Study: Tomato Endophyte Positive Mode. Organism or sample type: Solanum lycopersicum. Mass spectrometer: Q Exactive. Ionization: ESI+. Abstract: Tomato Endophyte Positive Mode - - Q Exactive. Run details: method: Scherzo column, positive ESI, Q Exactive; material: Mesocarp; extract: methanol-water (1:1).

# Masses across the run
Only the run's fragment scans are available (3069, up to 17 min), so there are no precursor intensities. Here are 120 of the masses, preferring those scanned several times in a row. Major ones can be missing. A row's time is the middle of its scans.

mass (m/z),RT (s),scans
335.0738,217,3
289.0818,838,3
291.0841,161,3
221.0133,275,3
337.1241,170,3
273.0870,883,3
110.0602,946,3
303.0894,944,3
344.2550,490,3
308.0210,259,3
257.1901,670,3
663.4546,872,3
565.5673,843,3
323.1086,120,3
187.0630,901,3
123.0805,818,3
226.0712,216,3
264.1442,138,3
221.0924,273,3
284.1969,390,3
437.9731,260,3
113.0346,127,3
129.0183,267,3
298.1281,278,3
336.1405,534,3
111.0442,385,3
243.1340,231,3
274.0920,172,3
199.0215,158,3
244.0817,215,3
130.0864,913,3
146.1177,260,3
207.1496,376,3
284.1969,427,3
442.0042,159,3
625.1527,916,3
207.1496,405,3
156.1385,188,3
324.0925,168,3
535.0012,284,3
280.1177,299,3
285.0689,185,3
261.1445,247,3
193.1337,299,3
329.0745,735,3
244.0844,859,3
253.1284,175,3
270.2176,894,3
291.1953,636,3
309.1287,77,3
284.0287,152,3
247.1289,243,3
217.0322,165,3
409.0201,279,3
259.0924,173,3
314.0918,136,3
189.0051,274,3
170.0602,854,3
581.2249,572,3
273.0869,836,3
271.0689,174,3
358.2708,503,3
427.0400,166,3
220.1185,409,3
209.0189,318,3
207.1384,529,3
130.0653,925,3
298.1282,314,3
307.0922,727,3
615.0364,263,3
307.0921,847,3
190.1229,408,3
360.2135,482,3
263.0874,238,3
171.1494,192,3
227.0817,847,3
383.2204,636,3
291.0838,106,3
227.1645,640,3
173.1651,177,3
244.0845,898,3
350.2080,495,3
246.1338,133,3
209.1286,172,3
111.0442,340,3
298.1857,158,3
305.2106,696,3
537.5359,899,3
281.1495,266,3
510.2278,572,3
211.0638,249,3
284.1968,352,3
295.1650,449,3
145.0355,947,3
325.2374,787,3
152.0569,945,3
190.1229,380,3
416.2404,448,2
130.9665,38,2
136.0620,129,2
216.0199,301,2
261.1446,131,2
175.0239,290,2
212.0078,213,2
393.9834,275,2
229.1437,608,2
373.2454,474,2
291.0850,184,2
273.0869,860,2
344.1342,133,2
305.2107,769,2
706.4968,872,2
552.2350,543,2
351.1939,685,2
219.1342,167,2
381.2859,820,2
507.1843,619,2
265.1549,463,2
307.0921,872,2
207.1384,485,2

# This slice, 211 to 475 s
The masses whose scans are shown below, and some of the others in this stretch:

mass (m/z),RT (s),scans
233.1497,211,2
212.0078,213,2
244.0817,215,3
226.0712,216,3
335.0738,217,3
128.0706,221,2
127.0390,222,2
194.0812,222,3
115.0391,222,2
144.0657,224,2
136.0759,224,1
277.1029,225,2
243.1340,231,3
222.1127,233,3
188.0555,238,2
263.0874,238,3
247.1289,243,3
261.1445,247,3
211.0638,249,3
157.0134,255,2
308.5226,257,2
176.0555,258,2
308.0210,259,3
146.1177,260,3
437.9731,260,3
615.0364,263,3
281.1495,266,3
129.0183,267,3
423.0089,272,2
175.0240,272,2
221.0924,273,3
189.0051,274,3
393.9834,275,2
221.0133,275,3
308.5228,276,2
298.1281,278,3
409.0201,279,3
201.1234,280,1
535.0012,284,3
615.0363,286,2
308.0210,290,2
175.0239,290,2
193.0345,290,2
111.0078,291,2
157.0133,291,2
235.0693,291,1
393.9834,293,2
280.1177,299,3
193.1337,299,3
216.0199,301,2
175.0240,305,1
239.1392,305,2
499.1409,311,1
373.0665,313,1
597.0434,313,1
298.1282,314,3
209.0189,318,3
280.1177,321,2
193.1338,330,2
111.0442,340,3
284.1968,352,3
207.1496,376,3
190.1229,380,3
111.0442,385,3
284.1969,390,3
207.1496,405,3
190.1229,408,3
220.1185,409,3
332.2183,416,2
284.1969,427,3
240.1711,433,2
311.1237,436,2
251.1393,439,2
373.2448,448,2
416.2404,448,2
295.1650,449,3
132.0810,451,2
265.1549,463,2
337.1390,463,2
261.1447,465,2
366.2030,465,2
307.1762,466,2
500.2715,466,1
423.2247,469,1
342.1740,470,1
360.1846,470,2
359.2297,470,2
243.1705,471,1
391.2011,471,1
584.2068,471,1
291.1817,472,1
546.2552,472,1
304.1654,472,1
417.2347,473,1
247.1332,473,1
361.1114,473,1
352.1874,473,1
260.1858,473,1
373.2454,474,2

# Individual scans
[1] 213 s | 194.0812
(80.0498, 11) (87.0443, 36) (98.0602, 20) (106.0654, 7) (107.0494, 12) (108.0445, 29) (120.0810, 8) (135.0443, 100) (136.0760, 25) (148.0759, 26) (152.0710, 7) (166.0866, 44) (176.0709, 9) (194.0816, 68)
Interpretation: The ion is C10H12NO3+.
Peaks:
  194.0816 precursor
  176.0709 C10H10NO2+ (loss of H2O)
  166.0866 C9H12NO2+ (loss of CO)
  152.0710 C8H10NO2+ (loss of C2H2O)
  148.0759 C9H10NO+ (loss of CH2O2)
  136.0760 C8H10NO+ (loss of C2H2O2)
  135.0443 C8H7O2+ (loss of C2H5NO)
  120.0810 C8H10N+ (loss of C2H2O3)
  108.0445 C6H6NO+ (loss of C4H6O2)
  107.0494 C7H7O+ (loss of C3H5NO2)
  106.0654 C7H8N+ (loss of C3H4O3)
  98.0602 C5H8NO+ (loss of C5H4O2)
  87.0443 C4H7O2+
  80.0498 C5H6N+

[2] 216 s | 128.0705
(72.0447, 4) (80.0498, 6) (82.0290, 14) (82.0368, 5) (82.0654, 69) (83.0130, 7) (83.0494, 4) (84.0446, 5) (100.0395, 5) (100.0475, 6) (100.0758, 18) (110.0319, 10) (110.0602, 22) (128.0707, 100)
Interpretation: The ion is C6H10NO2+.
Peaks:
  128.0707 precursor
  110.0602 C6H8NO+ (loss of H2O)
  100.0758 C5H10NO+ (loss of CO)
  100.0395 C4H6NO2+ (loss of C2H4)
  84.0446 C4H6NO+ (loss of C2H4O)
  83.0494 C5H7O+ (loss of CH3NO)
  83.0130 C4H3O2+ (loss of C2H7N)
  82.0654 C5H8N+ (loss of CH2O2)
  82.0290 C4H4NO+ (loss of C2H6O)
  80.0498 C5H6N+ (loss of CH4O2)
  72.0447 C3H6NO+ (loss of C3H4O)

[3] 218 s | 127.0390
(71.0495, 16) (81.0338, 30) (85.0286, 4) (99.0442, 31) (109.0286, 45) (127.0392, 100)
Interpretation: The ion is C6H7O3+.
Peaks:
  127.0392 precursor
  109.0286 C6H5O2+ (loss of H2O)
  99.0442 C5H7O2+ (loss of CO)
  85.0286 C4H5O2+ (loss of C2H2O)
  81.0338 C5H5O+ (loss of CH2O2)
  71.0495 C4H7O+ (loss of C2O2)

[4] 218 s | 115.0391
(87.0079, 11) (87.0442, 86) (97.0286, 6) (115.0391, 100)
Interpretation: The ion is C5H7O3+.
Peaks:
  115.0391 precursor
  97.0286 C5H5O2+ (loss of H2O)
  87.0442 C4H7O2+ (loss of CO)
  87.0079 C3H3O3+ (loss of C2H4)

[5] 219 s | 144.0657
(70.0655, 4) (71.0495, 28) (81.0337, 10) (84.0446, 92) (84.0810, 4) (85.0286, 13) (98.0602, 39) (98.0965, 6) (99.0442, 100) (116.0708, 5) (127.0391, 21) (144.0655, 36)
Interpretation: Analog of 4-Hydroxy-6-methyl-2-pyrone (Cc1cc(O)cc(=O)o1); mass difference +17.0265, +H3N. That gives C6H10NO3+. The link is tentative.
Peaks:
  144.0655 precursor
  127.0391 C6H7O3+ (loss of NH3)
  116.0708 C5H10NO2+ (loss of CO)
  99.0442 C5H7O2+ (loss of CH3NO)
  98.0602 C5H8NO+ (loss of CH2O2)
  85.0286 C4H5O2+ (loss of C2H5NO)
  84.0446 C4H6NO+ (loss of C2H4O2)
  81.0337 C5H5O+ (loss of CH5NO2)
  71.0495 C4H7O+ (loss of C2H3NO2)
  70.0655 C4H8N+ (loss of C2H2O3)

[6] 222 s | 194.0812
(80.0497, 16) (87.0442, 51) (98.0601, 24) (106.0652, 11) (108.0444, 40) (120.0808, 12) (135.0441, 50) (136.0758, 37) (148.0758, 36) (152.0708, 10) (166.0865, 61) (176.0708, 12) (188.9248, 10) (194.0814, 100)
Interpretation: The ion is C10H12NO3+.
Peaks:
  194.0814 precursor
  176.0708 C10H10NO2+ (loss of H2O)
  166.0865 C9H12NO2+ (loss of CO)
  152.0708 C8H10NO2+ (loss of C2H2O)
  148.0758 C9H10NO+ (loss of CH2O2)
  136.0758 C8H10NO+ (loss of C2H2O2)
  135.0441 C8H7O2+ (loss of C2H5NO)
  120.0808 C8H10N+ (loss of C2H2O3)
  108.0444 C6H6NO+ (loss of C4H6O2)
  106.0652 C7H8N+ (loss of C3H4O3)
  98.0601 C5H8NO+ (loss of C5H4O2)
  87.0442 C4H7O2+
  80.0497 C5H6N+

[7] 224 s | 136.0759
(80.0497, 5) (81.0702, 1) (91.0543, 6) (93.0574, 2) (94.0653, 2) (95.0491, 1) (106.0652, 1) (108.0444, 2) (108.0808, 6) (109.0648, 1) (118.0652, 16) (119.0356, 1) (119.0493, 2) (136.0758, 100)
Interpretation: The ion is C8H10NO+.
Peaks:
  136.0758 precursor
  119.0493 C8H7O+ (loss of NH3)
  118.0652 C8H8N+ (loss of H2O)
  109.0648 C7H9O+ (loss of HCN)
  108.0808 C7H10N+ (loss of CO)
  108.0444 C6H6NO+ (loss of C2H4)
  106.0652 C7H8N+ (loss of CH2O)
  95.0491 C6H7O+ (loss of C2H3N)
  94.0653 C6H8N+ (loss of C2H2O)
  91.0543 C7H7+ (loss of CH3NO)
  81.0702 C6H9+ (loss of C2HNO)
  80.0497 C5H6N+ (loss of C3H4O)

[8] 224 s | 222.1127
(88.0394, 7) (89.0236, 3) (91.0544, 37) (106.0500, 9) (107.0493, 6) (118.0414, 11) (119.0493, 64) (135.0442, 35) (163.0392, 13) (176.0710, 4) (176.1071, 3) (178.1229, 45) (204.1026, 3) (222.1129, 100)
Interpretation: The ion is C12H16NO3+.
Peaks:
  222.1129 precursor
  204.1026 C12H14NO2+ (loss of H2O)
  178.1229 C11H16NO+ (loss of CO2)
  176.1071 C11H14NO+ (loss of CH2O2)
  176.0710 C10H10NO2+ (loss of C2H6O)
  163.0392 C9H7O3+ (loss of C3H9N)
  135.0442 C8H7O2+ (loss of C4H9NO)
  119.0493 C8H7O+
  118.0414 C8H6O+•
  107.0493 C7H7O+
  106.0500 C3H8NO3+
  91.0544 C7H7+
  89.0236 C3H5O3+
  88.0394 C3H6NO2+

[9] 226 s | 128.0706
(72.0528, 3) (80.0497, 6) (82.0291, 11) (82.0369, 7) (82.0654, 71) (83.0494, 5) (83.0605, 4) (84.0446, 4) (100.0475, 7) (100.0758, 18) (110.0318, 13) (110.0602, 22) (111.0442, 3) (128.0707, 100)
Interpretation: The ion is C6H10NO2+.
Peaks:
  128.0707 precursor
  111.0442 C6H7O2+ (loss of NH3)
  110.0602 C6H8NO+ (loss of H2O)
  100.0758 C5H10NO+ (loss of CO)
  84.0446 C4H6NO+ (loss of C2H4O)
  83.0494 C5H7O+ (loss of CH3NO)
  82.0654 C5H8N+ (loss of CH2O2)
  82.0291 C4H4NO+ (loss of C2H6O)
  80.0497 C5H6N+ (loss of CH4O2)

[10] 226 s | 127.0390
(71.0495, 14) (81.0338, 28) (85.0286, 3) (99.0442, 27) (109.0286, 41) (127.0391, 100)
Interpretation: The ion is C6H7O3+.
Peaks:
  127.0391 precursor
  109.0286 C6H5O2+ (loss of H2O)
  99.0442 C5H7O2+ (loss of CO)
  85.0286 C4H5O2+ (loss of C2H2O)
  81.0338 C5H5O+ (loss of CH2O2)
  71.0495 C4H7O+ (loss of C2O2)

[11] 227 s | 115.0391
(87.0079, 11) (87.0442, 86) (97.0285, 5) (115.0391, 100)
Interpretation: The ion is C5H7O3+.
Peaks:
  115.0391 precursor
  97.0285 C5H5O2+ (loss of H2O)
  87.0442 C4H7O2+ (loss of CO)
  87.0079 C3H3O3+ (loss of C2H4)

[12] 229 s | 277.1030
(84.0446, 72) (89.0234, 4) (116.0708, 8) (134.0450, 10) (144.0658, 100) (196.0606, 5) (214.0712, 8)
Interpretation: C10H17N2O7+; most likely C10H16N2O7 as [M+H]+. No structure assigned. Class: Carboxylic acids and derivatives.
Peaks:
  214.0712 C9H12NO5+ (loss of CH5NO2)
  196.0606 C9H10NO4+
  144.0658 C6H10NO3+
  134.0450 C4H8NO4+
  116.0708 C5H10NO2+
  89.0234 C3H5O3+
  84.0446 C4H6NO+

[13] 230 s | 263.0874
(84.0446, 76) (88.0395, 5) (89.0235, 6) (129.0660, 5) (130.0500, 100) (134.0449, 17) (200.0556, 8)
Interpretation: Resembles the [M+H]+ spectrum of .gamma.-Glutamyl-L-glutamic Acid (NC(CCC(=O)NC(CCC(=O)O)C(=O)O)C(=O)O, m/z 277.1030); the precursor differs by -CH2. So [M+H]+ of C9H14N2O7. Likely change: one CH2 fewer (demethylated form or lower homolog). The link is tentative.
Peaks:
  200.0556 C8H10NO5+ (loss of CH5NO2)
  134.0449 C4H8NO4+
  130.0500 C5H8NO3+
  88.0395 C3H6NO2+
  84.0446 C4H6NO+

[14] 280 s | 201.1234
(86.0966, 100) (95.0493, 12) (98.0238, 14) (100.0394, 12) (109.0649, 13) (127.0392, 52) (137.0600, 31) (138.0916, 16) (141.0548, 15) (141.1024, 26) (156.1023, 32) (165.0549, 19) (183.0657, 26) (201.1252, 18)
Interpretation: Tentative composition C9H17N2O3+. This spectrum alone may not be enough to confirm it.
Peaks:
  201.1252 precursor
  156.1023 C8H14NO2+ (loss of CH3NO)
  141.1024 C7H13N2O+ (loss of C2H4O2)
  141.0548 C7H9O3+ (loss of C2H8N2)
  138.0916 C8H12NO+ (loss of CH5NO2)
  137.0600 C8H9O2+
  127.0392 C6H7O3+ (loss of C3H10N2)
  109.0649 C7H9O+ (loss of C2H8N2O2)
  100.0394 C4H6NO2+
  98.0238 C4H4NO2+
  95.0493 C6H7O+
  86.0966 C5H12N+
Candidates for C9H16N2O3 [M+H]+, with the chance of each:
  CC(C)CC1N=C(O)C(CO)N=C1O, p=0.13
  not listed, p=0.87

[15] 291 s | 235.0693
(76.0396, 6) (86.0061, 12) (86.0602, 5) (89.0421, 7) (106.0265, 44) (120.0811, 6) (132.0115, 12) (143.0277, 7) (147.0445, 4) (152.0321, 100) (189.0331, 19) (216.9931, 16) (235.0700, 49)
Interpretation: C9H12N2NaO4+; most likely C9H12N2O4 as [M+Na]+. No structure assigned.
Peaks:
  235.0700 precursor
  152.0321 C5H7NNaO3+ (loss of C4H5NO)
  147.0445 C9H7O2+
  120.0811 C8H10N+
  106.0265 C4H5NNaO+
  86.0602 C4H8NO+
  76.0396 C2H6NO2+

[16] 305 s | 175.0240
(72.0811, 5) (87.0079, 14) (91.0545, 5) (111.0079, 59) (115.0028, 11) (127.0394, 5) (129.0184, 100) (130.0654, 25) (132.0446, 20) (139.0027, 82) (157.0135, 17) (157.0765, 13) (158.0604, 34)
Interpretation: [M+H-H2O]+ of C6H8O7; best candidate, uncertain: Citric acid, O=C(O)CC(O)(CC(=O)O)C(=O)O.
Peaks:
  157.0135 C6H5O5+ (loss of H2O)
  129.0184 C5H5O4+ (loss of CH2O2)
  115.0028 C4H3O4+ (loss of C2H4O2)
  111.0079 C5H3O3+ (loss of CH2O2 + H2O)
  87.0079 C3H3O3+ (loss of C3H4O3)
Candidates, with the chance of each:
  Citric acid, O=C(O)CC(O)(CC(=O)O)C(=O)O as [M+H-H2O]+, p=0.65
  Aconitic acid, O=C(O)C=C(CC(=O)O)C(=O)O as [M+H]+, p=0.08
  not listed, p=0.27

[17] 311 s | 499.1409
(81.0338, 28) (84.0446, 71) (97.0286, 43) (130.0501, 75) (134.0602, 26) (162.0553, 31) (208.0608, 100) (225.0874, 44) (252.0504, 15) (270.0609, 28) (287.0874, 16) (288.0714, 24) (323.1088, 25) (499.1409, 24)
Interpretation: C17H27N2O15+; most likely C17H26N2O15 as [M+H]+. No structure assigned.
Peaks:
  499.1409 precursor
  323.1088 C11H19N2O9+
  288.0714 C11H14NO8+
  287.0874 C11H15N2O7+
  270.0609 C11H12NO7+
  252.0504 C11H10NO6+
  225.0874 C10H13N2O4+
  208.0608 C10H10NO4+
  162.0553 C9H8NO2+
  134.0602 C8H8NO+
  130.0501 C5H8NO3+
  97.0286 C5H5O2+
  84.0446 C4H6NO+
  81.0338 C5H5O+

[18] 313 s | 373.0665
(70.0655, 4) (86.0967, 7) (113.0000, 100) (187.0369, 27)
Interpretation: Tentative composition C8H23O12P2+. This ion alone may not settle the call.
Peaks:
  187.0369 C4H12O6P+
  113.0000 CH6O4P+

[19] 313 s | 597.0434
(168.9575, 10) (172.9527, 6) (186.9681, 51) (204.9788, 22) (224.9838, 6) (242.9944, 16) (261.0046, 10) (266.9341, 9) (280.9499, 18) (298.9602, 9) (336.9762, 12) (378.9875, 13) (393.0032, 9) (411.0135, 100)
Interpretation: Likely inorganic or metal-containing ion.

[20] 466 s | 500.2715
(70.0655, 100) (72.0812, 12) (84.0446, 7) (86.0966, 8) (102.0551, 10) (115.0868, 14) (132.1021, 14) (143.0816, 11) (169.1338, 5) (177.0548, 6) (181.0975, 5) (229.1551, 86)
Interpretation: The ion is C22H38N5O8+. Class: Polypeptides.
Peaks:
  229.1551 C11H21N2O3+
  181.0975 C9H13N2O2+
  177.0548 C10H9O3+
  169.1338 C9H17N2O+
  143.0816 C6H11N2O2+
  132.1021 C6H14NO2+
  115.0868 C5H11N2O+
  102.0551 C4H8NO2+
  86.0966 C5H12N+
  84.0446 C4H6NO+
  72.0812 C4H10N+
  70.0655 C4H8N+

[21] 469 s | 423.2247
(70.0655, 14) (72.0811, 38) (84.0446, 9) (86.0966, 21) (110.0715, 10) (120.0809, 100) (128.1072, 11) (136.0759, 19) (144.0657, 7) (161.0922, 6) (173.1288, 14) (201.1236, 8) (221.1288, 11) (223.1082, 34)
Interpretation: C20H31N4O6+; most likely C20H30N4O6 as [M+H]+. No structure assigned.
Peaks:
  223.1082 C11H15N2O3+
  221.1288 C12H17N2O2+
  201.1236 C9H17N2O3+
  173.1288 C8H17N2O2+
  161.0922 C6H13N2O3+
  144.0657 C6H10NO3+
  136.0759 C8H10NO+
  128.1072 C7H14NO+
  120.0809 C8H10N+
  110.0715 C5H8N3+
  86.0966 C5H12N+
  84.0446 C4H6NO+
  72.0811 C4H10N+
  70.0655 C4H8N+

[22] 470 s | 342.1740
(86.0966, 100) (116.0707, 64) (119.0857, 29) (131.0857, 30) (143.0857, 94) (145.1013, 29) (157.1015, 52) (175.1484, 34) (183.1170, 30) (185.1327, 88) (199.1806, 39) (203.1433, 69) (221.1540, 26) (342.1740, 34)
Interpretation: Tentative composition C17H28NO4S+. This ion alone may not settle the call.
Peaks:
  342.1740 precursor
  221.1540 C14H21O2+
  203.1433 C14H19O+
  185.1327 C14H17+
  183.1170 C14H15+
  175.1484 C13H19+
  157.1015 C12H13+
  145.1013 C11H13+
  143.0857 C11H11+
  131.0857 C10H11+
  119.0857 C9H11+
  116.0707 C5H10NO2+
  86.0966 C5H12N+

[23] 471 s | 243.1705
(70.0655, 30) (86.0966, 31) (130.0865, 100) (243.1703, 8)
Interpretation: C12H23N2O3+; most likely C12H22N2O3 as [M+H]+. No structure assigned. Class: Carboxylic acids and derivatives.
Peaks:
  243.1703 precursor
  130.0865 C6H12NO2+
  86.0966 C5H12N+
  70.0655 C4H8N+

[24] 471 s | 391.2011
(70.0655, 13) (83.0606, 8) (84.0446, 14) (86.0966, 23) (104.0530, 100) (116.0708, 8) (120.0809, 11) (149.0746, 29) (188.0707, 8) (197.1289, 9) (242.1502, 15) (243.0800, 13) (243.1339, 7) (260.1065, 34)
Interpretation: C16H31N4O5S+; most likely C16H30N4O5S as [M+H]+. No structure assigned.
Peaks:
  260.1065 C10H18N3O3S+
  243.1339 C11H19N2O4+
  243.0800 C10H15N2O3S+
  242.1502 C11H20N3O3+
  197.1289 C10H17N2O2+
  188.0707 C11H10NO2+
  149.0746 C5H13N2OS+
  120.0809 C8H10N+
  116.0708 C5H10NO2+
  104.0530 C4H10NS+
  86.0966 C5H12N+
  84.0446 C4H6NO+
  83.0606 C4H7N2+
  70.0655 C4H8N+

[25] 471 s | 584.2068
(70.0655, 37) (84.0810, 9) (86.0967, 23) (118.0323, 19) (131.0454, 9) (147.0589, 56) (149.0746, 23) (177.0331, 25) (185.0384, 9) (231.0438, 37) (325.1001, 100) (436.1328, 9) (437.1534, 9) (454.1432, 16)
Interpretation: C21H38N5O10S2+; most likely C21H37N5O10S2 as [M+H]+. No structure assigned.
Peaks:
  454.1432 C15H28N5O7S2+
  149.0746 C5H13N2OS+
  147.0589 C5H11N2OS+
  131.0454 C4H7N2O3+
  118.0323 C4H8NOS+
  86.0967 C5H12N+
  84.0810 C5H10N+
  70.0655 C4H8N+
Candidates for C21H37N5O10S2 [M+H]+, with the chance of each:
  CC(C)(CO)C(O)C(=O)NCCC(=O)NCCSSCC(NC(=O)CCC(N)C(=O)O)C(=O)NCC(=O)O (in silico), p=0.23
  not listed, p=0.77

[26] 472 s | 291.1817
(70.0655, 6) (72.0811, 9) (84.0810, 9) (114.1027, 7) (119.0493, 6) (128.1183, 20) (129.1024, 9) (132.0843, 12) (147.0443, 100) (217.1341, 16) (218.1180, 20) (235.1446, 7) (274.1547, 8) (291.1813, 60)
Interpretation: C15H23N4O2+; most likely C15H22N4O2 as [M+H]+. No structure assigned.
Peaks:
  291.1813 precursor
  274.1547 C15H20N3O2+ (loss of NH3)
  235.1446 C13H19N2O2+ (loss of C2H4N2)
  218.1180 C13H16NO2+ (loss of C2H7N3)
  217.1341 C13H17N2O+ (loss of C2H6N2O)
  147.0443 C9H7O2+
  129.1024 C6H13N2O+
  128.1183 C6H14N3+
  119.0493 C8H7O+
  114.1027 C5H12N3+
  84.0810 C5H10N+
  72.0811 C4H10N+
  70.0655 C4H8N+
Candidates for C15H22N4O2 [M+H]+, with the chance of each:
  CNC(=N)NCCCCNC(=O)C=Cc1ccc(O)cc1 (in silico), p=0.16
  N=C(N)NCCCCCNC(=O)C=Cc1ccc(O)cc1 (in silico), p=0.03
  not listed, p=0.81

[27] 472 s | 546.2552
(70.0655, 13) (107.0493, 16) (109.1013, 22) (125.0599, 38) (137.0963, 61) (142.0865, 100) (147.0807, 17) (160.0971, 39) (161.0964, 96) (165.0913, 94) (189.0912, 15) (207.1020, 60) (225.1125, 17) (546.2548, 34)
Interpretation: The ion is C25H40NO12+.
Peaks:
  546.2548 precursor
  225.1125 C12H17O4+
  207.1020 C12H15O3+
  189.0912 C12H13O2+
  165.0913 C10H13O2+
  161.0964 C11H13O+
  160.0971 C7H14NO3+
  147.0807 C10H11O+
  142.0865 C7H12NO2+
  137.0963 C9H13O+
  125.0599 C7H9O2+
  109.1013 C8H13+
  107.0493 C7H7O+
  70.0655 C4H8N+

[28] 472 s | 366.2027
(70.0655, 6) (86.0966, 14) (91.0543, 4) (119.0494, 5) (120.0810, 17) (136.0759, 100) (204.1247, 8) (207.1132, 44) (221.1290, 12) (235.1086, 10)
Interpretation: Tentatively Ala-Tyr-Ile, CCC(C)C(NC(=O)C(Cc1ccc(O)cc1)NC(=O)C(C)N)C(=O)O or a related isomer (C18H27N3O5, [M+H]+).
Peaks:
  235.1086 C12H15N2O3+
  221.1290 C12H17N2O2+
  207.1132 C11H15N2O2+
  136.0759 C8H10NO+
  120.0810 C8H10N+
  119.0494 C8H7O+
  91.0543 C7H7+
  86.0966 C5H12N+
  70.0655 C4H8N+

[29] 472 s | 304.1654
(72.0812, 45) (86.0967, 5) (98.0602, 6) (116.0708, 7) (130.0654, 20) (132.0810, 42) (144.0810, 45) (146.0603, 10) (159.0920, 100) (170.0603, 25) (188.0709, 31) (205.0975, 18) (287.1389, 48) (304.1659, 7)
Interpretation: [M+H]+ of C16H21N3O3; probably Val-trp, CC(C)C(N)C(=O)NC(Cc1c[nH]c2ccccc12)C(=O)O or a near isomer. Class: Carboxylic acids and derivatives.
Peaks:
  304.1659 precursor
  287.1389 C16H19N2O3+ (loss of NH3)
  205.0975 C11H13N2O2+ (loss of C5H9NO)
  188.0709 C11H10NO2+
  170.0603 C11H8NO+
  159.0920 C10H11N2+
  146.0603 C9H8NO+
  144.0810 C10H10N+
  132.0810 C9H10N+
  130.0654 C9H8N+
  116.0708 C5H10NO2+
  98.0602 C5H8NO+
  86.0967 C5H12N+
  72.0812 C4H10N+

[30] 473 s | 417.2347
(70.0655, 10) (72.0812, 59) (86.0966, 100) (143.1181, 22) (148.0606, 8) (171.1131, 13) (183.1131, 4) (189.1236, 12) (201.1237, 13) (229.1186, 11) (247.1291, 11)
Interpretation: C18H33N4O7+; most likely C18H32N4O7 as [M+H]+. No structure assigned. Class: Polypeptides. This scan alone may not settle the call.
Peaks:
  247.1291 C10H19N2O5+
  229.1186 C10H17N2O4+
  201.1237 C9H17N2O3+
  189.1236 C8H17N2O3+
  183.1131 C9H15N2O2+
  171.1131 C8H15N2O2+
  148.0606 C5H10NO4+
  143.1181 C7H15N2O+
  86.0966 C5H12N+
  72.0812 C4H10N+
  70.0655 C4H8N+
Candidates for C18H32N4O7 [M+H]+, with the chance of each:
  CC(C)CC(NC(=O)CN)C(=O)NC(C(=O)NC(CCC(=O)O)C(=O)O)C(C)C (in silico), p=0.09
  CCC(C)C(NC(=O)CN)C(=O)NC(C(=O)NC(CCC(=O)O)C(=O)O)C(C)C (in silico), p=0.03
  not listed, p=0.88

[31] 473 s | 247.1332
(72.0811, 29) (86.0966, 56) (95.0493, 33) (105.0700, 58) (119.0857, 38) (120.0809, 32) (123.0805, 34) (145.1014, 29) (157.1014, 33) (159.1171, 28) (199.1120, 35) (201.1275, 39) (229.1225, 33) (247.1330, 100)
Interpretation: Mass differences fit H2O to 229.1225, CH2O2 to 201.1275. Fragments with one fitting formula: 159.1171 C12H15+, 157.1014 C12H13+, 145.1014 C11H13+, 123.0805 C8H11O+, 119.0857 C9H11+, 105.0700 C8H9+, 95.0493 C6H7O+, 86.0966 C5H12N+, 72.0811 C4H10N+.

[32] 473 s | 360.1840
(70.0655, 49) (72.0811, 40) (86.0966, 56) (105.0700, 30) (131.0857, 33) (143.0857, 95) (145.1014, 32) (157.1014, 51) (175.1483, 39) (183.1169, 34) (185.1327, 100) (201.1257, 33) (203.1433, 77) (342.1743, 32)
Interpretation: Tentative composition C17H30NO5S+.
Peaks:
  342.1743 C17H28NO4S+ (loss of H2O)
  203.1433 C14H19O+
  185.1327 C14H17+
  183.1169 C14H15+
  175.1483 C13H19+
  157.1014 C12H13+
  145.1014 C11H13+
  143.0857 C11H11+
  131.0857 C10H11+
  105.0700 C8H9+
  86.0966 C5H12N+
  72.0811 C4H10N+
  70.0655 C4H8N+

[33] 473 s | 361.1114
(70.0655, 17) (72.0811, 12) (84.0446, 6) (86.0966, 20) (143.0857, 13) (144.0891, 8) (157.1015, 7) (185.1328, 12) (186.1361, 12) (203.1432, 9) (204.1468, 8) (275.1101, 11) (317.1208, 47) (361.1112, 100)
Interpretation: Mass differences fit CO2 to 317.1208, C3H2O3 to 275.1101. Fragments with one fitting formula: 157.1015 C12H13+, 143.0857 C11H11+, 86.0966 C5H12N+, 84.0446 C4H6NO+, 72.0811 C4H10N+, 70.0655 C4H8N+.

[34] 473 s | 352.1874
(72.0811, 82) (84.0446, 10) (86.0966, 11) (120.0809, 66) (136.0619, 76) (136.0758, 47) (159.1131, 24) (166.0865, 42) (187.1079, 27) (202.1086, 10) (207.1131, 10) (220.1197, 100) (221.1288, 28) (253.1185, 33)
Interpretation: C17H26N3O5+; most likely C17H25N3O5 as [M+H]+. No structure assigned.
Peaks:
  253.1185 C12H17N2O4+ (loss of C5H9NO)
  221.1288 C12H17N2O2+
  207.1131 C11H15N2O2+
  202.1086 C9H16NO4+
  187.1079 C8H15N2O3+
  166.0865 C9H12NO2+
  159.1131 C7H15N2O2+
  136.0758 C8H10NO+
  120.0809 C8H10N+
  86.0966 C5H12N+
  84.0446 C4H6NO+
  72.0811 C4H10N+

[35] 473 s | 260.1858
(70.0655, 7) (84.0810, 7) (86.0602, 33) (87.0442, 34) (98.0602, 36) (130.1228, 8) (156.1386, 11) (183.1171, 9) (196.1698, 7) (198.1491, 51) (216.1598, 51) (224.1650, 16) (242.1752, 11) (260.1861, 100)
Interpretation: The ion is C13H26NO4+.
Peaks:
  260.1861 precursor
  242.1752 C13H24NO3+ (loss of H2O)
  224.1650 C13H22NO2+ (loss of 2 H2O)
  216.1598 C11H22NO3+ (loss of C2H4O)
  198.1491 C11H20NO2+ (loss of C2H6O2)
  196.1698 C12H22NO+ (loss of CH2O2 + H2O)
  156.1386 C9H18NO+
  130.1228 C7H16NO+
  98.0602 C5H8NO+
  87.0442 C4H7O2+
  86.0602 C4H8NO+
  84.0810 C5H10N+
  70.0655 C4H8N+

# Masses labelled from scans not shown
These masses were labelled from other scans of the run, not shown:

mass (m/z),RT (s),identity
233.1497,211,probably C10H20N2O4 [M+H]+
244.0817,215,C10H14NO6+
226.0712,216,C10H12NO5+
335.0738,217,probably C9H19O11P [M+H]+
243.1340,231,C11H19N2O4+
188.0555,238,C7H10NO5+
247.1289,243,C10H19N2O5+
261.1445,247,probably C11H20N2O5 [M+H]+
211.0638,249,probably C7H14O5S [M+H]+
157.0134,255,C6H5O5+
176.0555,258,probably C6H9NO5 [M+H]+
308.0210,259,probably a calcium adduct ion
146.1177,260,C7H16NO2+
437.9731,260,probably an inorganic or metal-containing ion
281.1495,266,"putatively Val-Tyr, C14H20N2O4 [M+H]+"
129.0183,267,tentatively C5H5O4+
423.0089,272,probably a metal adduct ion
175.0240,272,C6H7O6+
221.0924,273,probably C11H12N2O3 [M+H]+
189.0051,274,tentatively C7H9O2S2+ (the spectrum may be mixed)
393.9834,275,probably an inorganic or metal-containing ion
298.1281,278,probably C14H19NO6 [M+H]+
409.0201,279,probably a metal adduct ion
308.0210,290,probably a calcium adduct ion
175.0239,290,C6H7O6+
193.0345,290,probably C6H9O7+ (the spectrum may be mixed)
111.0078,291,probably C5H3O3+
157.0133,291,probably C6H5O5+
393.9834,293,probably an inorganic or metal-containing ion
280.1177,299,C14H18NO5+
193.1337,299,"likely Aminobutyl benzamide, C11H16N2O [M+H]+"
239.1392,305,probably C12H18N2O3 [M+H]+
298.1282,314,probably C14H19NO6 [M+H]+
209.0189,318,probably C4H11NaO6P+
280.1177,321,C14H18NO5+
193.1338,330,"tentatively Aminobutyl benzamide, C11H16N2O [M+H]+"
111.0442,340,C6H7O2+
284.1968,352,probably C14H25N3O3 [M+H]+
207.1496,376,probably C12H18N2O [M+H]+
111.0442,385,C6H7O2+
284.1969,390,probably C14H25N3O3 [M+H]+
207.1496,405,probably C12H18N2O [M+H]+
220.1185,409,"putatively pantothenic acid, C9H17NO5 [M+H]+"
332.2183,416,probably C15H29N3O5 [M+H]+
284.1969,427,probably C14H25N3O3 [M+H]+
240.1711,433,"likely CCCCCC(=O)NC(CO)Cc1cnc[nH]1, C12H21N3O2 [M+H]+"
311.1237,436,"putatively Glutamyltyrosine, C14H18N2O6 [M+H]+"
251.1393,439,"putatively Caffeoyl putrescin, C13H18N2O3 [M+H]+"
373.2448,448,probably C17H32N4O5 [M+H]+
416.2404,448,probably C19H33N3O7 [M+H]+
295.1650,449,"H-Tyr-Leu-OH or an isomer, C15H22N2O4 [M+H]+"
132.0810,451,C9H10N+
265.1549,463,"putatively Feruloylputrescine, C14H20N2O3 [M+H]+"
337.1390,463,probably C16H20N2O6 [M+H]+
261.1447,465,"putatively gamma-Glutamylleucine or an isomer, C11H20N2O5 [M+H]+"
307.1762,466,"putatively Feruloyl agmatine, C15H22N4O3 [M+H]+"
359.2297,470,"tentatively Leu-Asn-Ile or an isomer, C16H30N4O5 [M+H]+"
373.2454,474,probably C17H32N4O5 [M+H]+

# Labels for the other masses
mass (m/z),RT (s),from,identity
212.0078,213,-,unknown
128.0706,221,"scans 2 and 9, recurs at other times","C6H10NO2+ (perhaps background, or a peak's tail)"
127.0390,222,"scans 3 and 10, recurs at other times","C6H7O3+ (perhaps background, or a peak's tail)"
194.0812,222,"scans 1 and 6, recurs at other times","C10H12NO3+ (perhaps background, or a peak's tail)"
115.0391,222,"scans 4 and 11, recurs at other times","C5H7O3+ (perhaps background, or a peak's tail)"
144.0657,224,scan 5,C6H10NO3+
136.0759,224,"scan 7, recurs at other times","C8H10NO+ (perhaps background, or a peak's tail)"
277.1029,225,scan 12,probably C10H16N2O7 [M+H]+
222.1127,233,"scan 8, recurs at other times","C12H16NO3+ (perhaps background, or a peak's tail)"
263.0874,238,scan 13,probably C9H14N2O7 [M+H]+
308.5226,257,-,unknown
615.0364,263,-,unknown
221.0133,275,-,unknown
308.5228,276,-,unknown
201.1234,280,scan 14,tentatively C9H17N2O3+
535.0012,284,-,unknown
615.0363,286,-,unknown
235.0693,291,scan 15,probably C9H12N2O4 [M+Na]+
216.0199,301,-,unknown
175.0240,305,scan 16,"tentatively Citric acid, C6H8O7 [M+H-H2O]+"
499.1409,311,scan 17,probably C17H26N2O15 [M+H]+
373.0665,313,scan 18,tentatively C8H23O12P2+
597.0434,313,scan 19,probably an inorganic or metal-containing ion
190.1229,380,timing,probably [M+H-NH3]+ of the molecule that gives 207.1496 (C12H18N2O)
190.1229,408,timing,probably [M+H-NH3]+ of the molecule that gives 207.1496 (C12H18N2O)
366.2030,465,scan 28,"tentatively Ala-Tyr-Ile or an isomer, C18H27N3O5 [M+H]+"
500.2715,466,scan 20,C22H38N5O8+
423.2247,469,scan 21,probably C20H30N4O6 [M+H]+
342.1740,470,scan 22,tentatively C17H28NO4S+
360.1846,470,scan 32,tentatively C17H30NO5S+
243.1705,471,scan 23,probably C12H22N2O3 [M+H]+
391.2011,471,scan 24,probably C16H30N4O5S [M+H]+
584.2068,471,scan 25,probably C21H37N5O10S2 [M+H]+
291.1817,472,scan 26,probably C15H22N4O2 [M+H]+
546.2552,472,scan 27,C25H40NO12+
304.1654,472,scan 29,"likely Val-trp or an isomer, C16H21N3O3 [M+H]+"
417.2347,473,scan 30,probably C18H32N4O7 [M+H]+
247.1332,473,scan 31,unknown
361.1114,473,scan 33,unknown
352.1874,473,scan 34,probably C17H25N3O5 [M+H]+
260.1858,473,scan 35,C13H26NO4+

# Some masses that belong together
- At 376 s, 2 masses probably come from one molecule, C12H18N2O: 207.1496 [M+H]+ and 190.1229 [M+H-NH3]+.
- At 405 s, 2 masses probably come from one molecule, C12H18N2O: 207.1496 [M+H]+ and 190.1229 [M+H-NH3]+.